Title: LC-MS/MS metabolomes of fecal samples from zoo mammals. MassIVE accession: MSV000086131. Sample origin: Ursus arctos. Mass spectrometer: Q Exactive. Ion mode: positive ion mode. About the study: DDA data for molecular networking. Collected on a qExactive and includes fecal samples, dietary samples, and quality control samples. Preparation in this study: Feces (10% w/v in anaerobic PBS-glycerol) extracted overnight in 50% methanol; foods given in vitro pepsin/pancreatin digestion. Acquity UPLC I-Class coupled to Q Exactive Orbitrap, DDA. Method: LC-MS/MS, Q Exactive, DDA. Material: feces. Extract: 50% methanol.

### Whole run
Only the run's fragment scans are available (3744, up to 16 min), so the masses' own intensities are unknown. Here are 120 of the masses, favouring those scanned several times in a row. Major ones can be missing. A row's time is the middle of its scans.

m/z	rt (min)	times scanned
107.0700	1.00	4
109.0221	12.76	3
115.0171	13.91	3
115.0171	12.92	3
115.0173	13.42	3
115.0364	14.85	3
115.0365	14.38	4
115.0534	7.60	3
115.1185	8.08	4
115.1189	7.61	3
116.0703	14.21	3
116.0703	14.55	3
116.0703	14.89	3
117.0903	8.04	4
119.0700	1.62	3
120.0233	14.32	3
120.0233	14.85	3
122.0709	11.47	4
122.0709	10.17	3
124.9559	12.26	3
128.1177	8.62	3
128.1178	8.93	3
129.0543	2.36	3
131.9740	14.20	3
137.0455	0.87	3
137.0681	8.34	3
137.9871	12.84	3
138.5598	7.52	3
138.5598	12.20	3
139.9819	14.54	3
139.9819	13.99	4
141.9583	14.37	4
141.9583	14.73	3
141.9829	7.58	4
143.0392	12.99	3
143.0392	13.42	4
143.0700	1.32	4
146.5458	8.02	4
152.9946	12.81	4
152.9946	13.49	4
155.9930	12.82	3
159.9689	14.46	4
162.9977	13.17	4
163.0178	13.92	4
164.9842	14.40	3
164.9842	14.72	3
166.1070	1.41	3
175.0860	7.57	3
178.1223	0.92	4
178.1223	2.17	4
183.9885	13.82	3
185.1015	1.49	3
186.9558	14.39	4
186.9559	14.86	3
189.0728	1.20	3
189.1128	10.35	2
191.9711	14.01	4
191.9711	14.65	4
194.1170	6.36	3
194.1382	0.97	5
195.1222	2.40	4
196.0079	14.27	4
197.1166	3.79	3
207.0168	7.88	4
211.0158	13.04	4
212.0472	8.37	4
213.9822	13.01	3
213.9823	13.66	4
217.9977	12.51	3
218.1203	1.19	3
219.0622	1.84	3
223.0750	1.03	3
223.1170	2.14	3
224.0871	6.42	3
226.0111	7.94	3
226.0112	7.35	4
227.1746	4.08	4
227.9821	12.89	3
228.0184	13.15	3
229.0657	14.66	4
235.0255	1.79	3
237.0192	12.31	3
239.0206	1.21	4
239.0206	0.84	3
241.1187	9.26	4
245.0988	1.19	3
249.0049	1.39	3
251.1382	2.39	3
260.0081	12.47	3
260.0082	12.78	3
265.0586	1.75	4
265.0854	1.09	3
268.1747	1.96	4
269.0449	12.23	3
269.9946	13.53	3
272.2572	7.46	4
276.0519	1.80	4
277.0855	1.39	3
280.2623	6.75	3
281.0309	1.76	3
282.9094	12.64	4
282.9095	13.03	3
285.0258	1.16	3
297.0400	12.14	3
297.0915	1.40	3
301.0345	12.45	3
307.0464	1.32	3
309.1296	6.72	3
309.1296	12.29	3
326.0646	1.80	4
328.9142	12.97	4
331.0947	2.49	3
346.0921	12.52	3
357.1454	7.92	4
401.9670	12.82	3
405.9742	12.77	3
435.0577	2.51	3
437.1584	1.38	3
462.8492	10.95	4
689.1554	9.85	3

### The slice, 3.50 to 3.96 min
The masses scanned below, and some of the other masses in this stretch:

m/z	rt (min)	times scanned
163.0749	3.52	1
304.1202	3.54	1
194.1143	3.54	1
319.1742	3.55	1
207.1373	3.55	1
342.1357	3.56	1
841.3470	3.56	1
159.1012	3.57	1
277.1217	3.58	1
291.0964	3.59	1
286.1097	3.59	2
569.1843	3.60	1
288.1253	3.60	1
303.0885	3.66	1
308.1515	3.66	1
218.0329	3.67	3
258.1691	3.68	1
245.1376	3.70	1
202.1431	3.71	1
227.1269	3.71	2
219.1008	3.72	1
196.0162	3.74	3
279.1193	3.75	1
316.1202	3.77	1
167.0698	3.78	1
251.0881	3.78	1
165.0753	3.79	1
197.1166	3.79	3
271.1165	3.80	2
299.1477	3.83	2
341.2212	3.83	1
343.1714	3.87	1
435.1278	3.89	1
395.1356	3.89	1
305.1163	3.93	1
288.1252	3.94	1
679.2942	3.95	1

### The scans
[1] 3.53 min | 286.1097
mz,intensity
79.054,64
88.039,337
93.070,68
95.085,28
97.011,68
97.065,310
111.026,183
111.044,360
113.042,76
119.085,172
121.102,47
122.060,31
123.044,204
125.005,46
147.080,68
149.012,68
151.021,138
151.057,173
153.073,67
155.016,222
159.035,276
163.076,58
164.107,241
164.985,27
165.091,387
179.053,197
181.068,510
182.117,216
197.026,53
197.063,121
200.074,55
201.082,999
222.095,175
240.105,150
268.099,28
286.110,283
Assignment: Ion formula C13H20NO4S+; adduct and structure open. Likely class: Carboxylic acids and derivatives.
Peak assignments: 286.110 C13H20NO4S+ precursor; 240.105 C12H18NO2S+; 222.095 C12H16NOS+; 200.074 C9H14NO2S+; 197.063 C10H13O2S+; 197.026 C9H9O3S+; 182.117 C10H16NO2+; 181.068 C10H13OS+; 179.053 C10H11OS+; 165.091 C10H13O2+; 164.107 C10H14NO+; 163.076 C10H11O2+; 155.016 C7H7O2S+; 153.073 C9H13S+; 151.057 C9H11S+; 151.021 C8H7OS+; 147.080 C10H11O+; 125.005 C6H5OS+; 123.044 C7H7O2+; 121.102 C9H13+; 119.085 C9H11+; 113.042 C6H9S+; 111.044 C6H7O2+; 111.026 C6H7S+; 97.065 C6H9O+; 97.011 C5H5S+; 93.070 C7H9+; 88.039 C3H6NO2+; 79.054 C6H7+

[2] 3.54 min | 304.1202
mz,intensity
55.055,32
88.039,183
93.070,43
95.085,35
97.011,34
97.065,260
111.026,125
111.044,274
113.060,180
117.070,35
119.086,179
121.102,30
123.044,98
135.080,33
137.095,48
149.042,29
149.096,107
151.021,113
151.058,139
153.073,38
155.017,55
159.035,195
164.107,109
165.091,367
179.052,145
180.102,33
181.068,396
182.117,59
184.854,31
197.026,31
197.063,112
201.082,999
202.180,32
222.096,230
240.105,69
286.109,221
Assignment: Likely formula C13H21NO5S ([M+H]+, ion C13H22NO5S+).
Peak assignments: 240.105 C12H18NO2S+; 222.096 C12H16NOS+; 197.063 C10H13O2S+; 182.117 C10H16NO2+; 181.068 C10H13OS+; 179.052 C10H11OS+; 165.091 C10H13O2+; 164.107 C10H14NO+; 155.017 C7H7O2S+; 151.058 C9H11S+; 151.021 C8H7OS+; 149.096 C10H13O+; 137.095 C9H13O+; 123.044 C7H7O2+; 119.086 C9H11+; 113.060 C6H9O2+; 111.044 C6H7O2+; 111.026 C6H7S+; 97.065 C6H9O+; 93.070 C7H9+; 88.039 C3H6NO2+

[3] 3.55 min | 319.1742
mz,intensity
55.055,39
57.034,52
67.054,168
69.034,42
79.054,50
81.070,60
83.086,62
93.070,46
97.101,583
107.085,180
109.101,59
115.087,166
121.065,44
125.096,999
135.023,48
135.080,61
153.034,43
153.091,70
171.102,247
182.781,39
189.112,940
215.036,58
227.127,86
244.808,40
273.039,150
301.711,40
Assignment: Likely formula C15H26O7 ([M+H]+, ion C15H27O7+).
Peak assignments: 227.127 C12H19O4+; 189.112 C9H17O4+; 171.102 C9H15O3+; 153.091 C9H13O2+; 135.080 C9H11O+; 125.096 C8H13O+; 121.065 C8H9O+; 109.101 C8H13+; 107.085 C8H11+; 97.101 C7H13+; 93.070 C7H9+; 83.086 C6H11+; 81.070 C6H9+; 79.054 C6H7+; 69.034 C4H5O+; 67.054 C5H7+; 57.034 C3H5O+

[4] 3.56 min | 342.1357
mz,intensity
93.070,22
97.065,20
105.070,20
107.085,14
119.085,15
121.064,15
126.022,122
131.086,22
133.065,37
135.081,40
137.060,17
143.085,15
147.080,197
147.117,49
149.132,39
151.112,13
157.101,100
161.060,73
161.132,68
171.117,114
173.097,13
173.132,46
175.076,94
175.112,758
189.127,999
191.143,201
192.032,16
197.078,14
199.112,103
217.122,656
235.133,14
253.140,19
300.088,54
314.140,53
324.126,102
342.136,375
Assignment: Ion formula C16H24NO5S+; adduct and structure open.
Peak assignments: 342.136 C16H24NO5S+ precursor; 324.126 C16H22NO4S+; 217.122 C14H17O2+; 199.112 C14H15O+; 191.143 C13H19O+; 189.127 C13H17O+; 175.112 C12H15O+; 175.076 C11H11O2+; 173.132 C13H17+; 171.117 C13H15+; 161.132 C12H17+; 161.060 C10H9O2+; 157.101 C12H13+; 147.117 C11H15+; 147.080 C10H11O+; 135.081 C9H11O+; 126.022 C2H8NO3S+

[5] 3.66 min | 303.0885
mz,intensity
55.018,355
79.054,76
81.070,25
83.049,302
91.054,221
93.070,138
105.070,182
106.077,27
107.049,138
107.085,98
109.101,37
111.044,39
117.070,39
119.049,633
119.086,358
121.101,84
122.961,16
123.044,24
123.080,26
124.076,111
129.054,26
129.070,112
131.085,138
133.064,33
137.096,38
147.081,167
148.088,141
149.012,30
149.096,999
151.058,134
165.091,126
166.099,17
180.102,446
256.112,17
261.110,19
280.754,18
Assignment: Low-mass fragments fit 165.091 C10H13O2+, 149.096 C10H13O+, 131.085 C10H11+, 129.070 C10H9+, 124.076 C7H10NO+, 121.101 C9H13+, 119.086 C9H11+, 107.085 C8H11+, 107.049 C7H7O+, 105.070 C8H9+, 93.070 C7H9+, 91.054 C7H7+, 83.049 C5H7O+, 79.054 C6H7+, 55.018 C3H3O+.

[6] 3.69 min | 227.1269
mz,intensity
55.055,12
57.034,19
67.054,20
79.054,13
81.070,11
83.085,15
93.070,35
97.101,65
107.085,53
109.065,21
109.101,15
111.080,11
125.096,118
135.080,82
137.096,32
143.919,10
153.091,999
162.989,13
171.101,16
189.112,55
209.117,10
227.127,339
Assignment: Ion formula C12H19O4+; adduct and structure open.
Peak assignments: 227.127 C12H19O4+ precursor; 189.112 C9H17O4+; 153.091 C9H13O2+; 135.080 C9H11O+; 125.096 C8H13O+; 107.085 C8H11+; 97.101 C7H13+

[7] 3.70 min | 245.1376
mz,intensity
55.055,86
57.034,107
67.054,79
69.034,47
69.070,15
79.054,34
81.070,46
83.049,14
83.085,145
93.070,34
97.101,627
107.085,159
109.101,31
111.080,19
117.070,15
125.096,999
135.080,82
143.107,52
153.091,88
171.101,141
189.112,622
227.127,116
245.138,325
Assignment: Level 3: related to the [M+H]+ ion of Diethyl 2-methyl-3-oxosuccinate, CCOC(=O)C(=O)C(C)C(=O)OCC, with +C3H6 (+42.0470 Da). (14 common, 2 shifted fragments) So [M+H]+ of C12H20O5. The link is tentative.
Peak assignments: 245.138 C12H21O5+ precursor; 189.112 C9H17O4+; 171.101 C9H15O3+; 153.091 C9H13O2+; 135.080 C9H11O+; 125.096 C8H13O+; 111.080 C7H11O+; 109.101 C8H13+; 107.085 C8H11+; 97.101 C7H13+; 93.070 C7H9+; 83.085 C6H11+; 81.070 C6H9+; 79.054 C6H7+; 69.070 C5H9+; 69.034 C4H5O+; 67.054 C5H7+; 57.034 C3H5O+; 55.055 C4H7+

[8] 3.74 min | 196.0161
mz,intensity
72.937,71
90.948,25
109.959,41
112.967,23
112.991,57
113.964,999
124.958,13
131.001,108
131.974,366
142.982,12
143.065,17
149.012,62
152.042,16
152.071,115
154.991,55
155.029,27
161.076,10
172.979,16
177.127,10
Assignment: Likely iron adduct ion: FeC6H10N3O+.

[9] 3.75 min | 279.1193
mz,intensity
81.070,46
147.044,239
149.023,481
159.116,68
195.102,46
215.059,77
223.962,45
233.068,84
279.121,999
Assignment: Ion formula probably C13H20NaO5+. Another ion of the same compound would help confirm this.
Peak assignments: 279.121 C13H20NaO5+ precursor; 195.102 C11H15O3+; 159.116 C12H15+; 149.023 C8H5O3+; 147.044 C9H7O2+; 81.070 C6H9+

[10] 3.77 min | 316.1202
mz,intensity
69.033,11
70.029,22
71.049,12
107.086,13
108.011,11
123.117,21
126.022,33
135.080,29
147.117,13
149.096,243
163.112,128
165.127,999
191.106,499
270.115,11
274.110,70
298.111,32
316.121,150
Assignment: Ion formula probably C14H22NO5S+. A better scan would help confirm this.
Peak assignments: 316.121 C14H22NO5S+ precursor; 274.110 C12H20NO4S+; 191.106 C12H15O2+; 165.127 C11H17O+; 163.112 C11H15O+; 149.096 C10H13O+

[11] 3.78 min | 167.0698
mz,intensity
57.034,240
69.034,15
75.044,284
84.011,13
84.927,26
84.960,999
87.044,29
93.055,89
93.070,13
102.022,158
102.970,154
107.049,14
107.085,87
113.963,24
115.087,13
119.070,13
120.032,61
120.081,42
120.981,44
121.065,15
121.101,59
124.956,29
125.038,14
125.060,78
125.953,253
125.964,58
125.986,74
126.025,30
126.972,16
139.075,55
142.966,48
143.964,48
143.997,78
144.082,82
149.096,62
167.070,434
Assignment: Ion formula C9H11O3+; adduct and structure open. A better scan would help confirm this. Much of the strong signal is not assigned to this ion.

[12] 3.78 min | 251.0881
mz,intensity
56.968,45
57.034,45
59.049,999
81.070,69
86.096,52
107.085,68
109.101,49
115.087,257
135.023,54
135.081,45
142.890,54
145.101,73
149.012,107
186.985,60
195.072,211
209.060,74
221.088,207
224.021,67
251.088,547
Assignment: Low-mass fragments fit 115.087 C5H11N2O+, 107.085 C8H11+, 81.070 C6H9+, 59.049 C3H7O+.

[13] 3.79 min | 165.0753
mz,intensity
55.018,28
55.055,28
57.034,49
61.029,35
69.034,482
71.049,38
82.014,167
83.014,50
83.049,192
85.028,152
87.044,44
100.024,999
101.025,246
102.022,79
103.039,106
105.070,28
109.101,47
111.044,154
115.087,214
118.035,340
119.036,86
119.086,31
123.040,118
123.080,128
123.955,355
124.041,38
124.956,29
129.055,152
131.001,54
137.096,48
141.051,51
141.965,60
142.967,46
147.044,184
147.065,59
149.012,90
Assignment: Likely formula C6H12O5 ([M+H]+, ion C6H13O5+). Much of the strong signal is not assigned to this ion.

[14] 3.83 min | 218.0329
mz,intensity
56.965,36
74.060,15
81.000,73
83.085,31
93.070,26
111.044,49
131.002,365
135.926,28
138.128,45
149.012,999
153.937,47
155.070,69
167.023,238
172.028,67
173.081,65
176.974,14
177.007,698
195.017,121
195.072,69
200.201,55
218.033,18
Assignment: Reads as metal adduct ion.

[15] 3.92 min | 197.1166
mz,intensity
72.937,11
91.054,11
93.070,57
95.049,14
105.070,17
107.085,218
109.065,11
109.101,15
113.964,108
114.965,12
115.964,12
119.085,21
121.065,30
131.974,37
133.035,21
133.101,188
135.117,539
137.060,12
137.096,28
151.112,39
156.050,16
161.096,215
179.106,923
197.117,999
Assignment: Neutral formula C11H16O3 ([M+H]+); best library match Loliolide, SMILES C1(C)(C)CC(O)CC2(C)OC(=O)C=C12. (Benzofurans).
Peak assignments: 197.117 C11H17O3+ precursor; 179.106 C11H15O2+; 161.096 C11H13O+; 151.112 C10H15O+; 137.096 C9H13O+; 137.060 C8H9O2+; 135.117 C10H15+; 133.101 C10H13+; 121.065 C8H9O+; 119.085 C9H11+; 109.101 C8H13+; 109.065 C7H9O+; 107.085 C8H11+; 105.070 C8H9+; 95.049 C6H7O+; 93.070 C7H9+; 91.054 C7H7+

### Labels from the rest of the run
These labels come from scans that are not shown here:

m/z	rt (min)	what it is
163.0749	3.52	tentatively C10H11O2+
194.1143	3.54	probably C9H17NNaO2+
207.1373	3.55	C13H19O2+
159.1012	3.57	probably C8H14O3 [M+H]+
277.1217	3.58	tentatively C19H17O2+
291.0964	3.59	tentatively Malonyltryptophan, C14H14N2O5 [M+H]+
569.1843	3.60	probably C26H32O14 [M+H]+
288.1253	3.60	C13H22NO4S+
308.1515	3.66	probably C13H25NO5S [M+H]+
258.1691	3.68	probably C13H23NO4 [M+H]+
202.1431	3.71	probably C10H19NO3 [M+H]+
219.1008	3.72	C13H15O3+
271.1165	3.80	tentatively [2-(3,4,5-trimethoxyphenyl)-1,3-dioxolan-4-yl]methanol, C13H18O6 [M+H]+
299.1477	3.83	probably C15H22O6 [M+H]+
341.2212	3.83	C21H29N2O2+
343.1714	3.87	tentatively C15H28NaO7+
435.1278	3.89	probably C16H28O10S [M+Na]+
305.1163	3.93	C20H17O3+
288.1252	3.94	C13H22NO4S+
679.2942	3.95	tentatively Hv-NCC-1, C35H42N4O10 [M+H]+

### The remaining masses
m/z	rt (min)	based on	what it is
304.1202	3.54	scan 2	probably C13H21NO5S [M+H]+
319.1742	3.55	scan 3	probably C15H26O7 [M+H]+
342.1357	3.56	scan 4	C16H24NO5S+
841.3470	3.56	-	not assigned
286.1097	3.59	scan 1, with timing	probably [M+H-H2O]+ of the molecule that gives 304.1202 (C13H21NO5S)
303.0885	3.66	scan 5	not assigned
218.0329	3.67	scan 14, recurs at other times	probably a metal adduct ion (perhaps background, or a peak's tail)
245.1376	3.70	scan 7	probably C12H20O5 [M+H]+
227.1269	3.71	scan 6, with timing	probably [M+H-H2O]+ of the molecule that gives 245.1376 (C12H20O5)
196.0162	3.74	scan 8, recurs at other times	probably an iron adduct ion (perhaps background, or a peak's tail)
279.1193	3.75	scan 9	tentatively C13H20NaO5+
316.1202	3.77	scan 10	tentatively C14H22NO5S+
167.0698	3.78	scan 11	probably C9H11O3+ (the spectrum may be mixed)
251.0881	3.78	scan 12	not assigned
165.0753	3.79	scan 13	probably C6H12O5 [M+H]+ (the spectrum may be mixed)
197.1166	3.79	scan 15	putatively Loliolide, C11H16O3 [M+H]+
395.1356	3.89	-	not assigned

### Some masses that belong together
- At 3.54 min, 2 masses probably come from one molecule, C13H21NO5S: 304.1202 [M+H]+ and 286.1097 [M+H-H2O]+.
- At 3.70 min, 2 masses probably come from one molecule, C12H20O5: 245.1376 [M+H]+ and 227.1269 [M+H-H2O]+.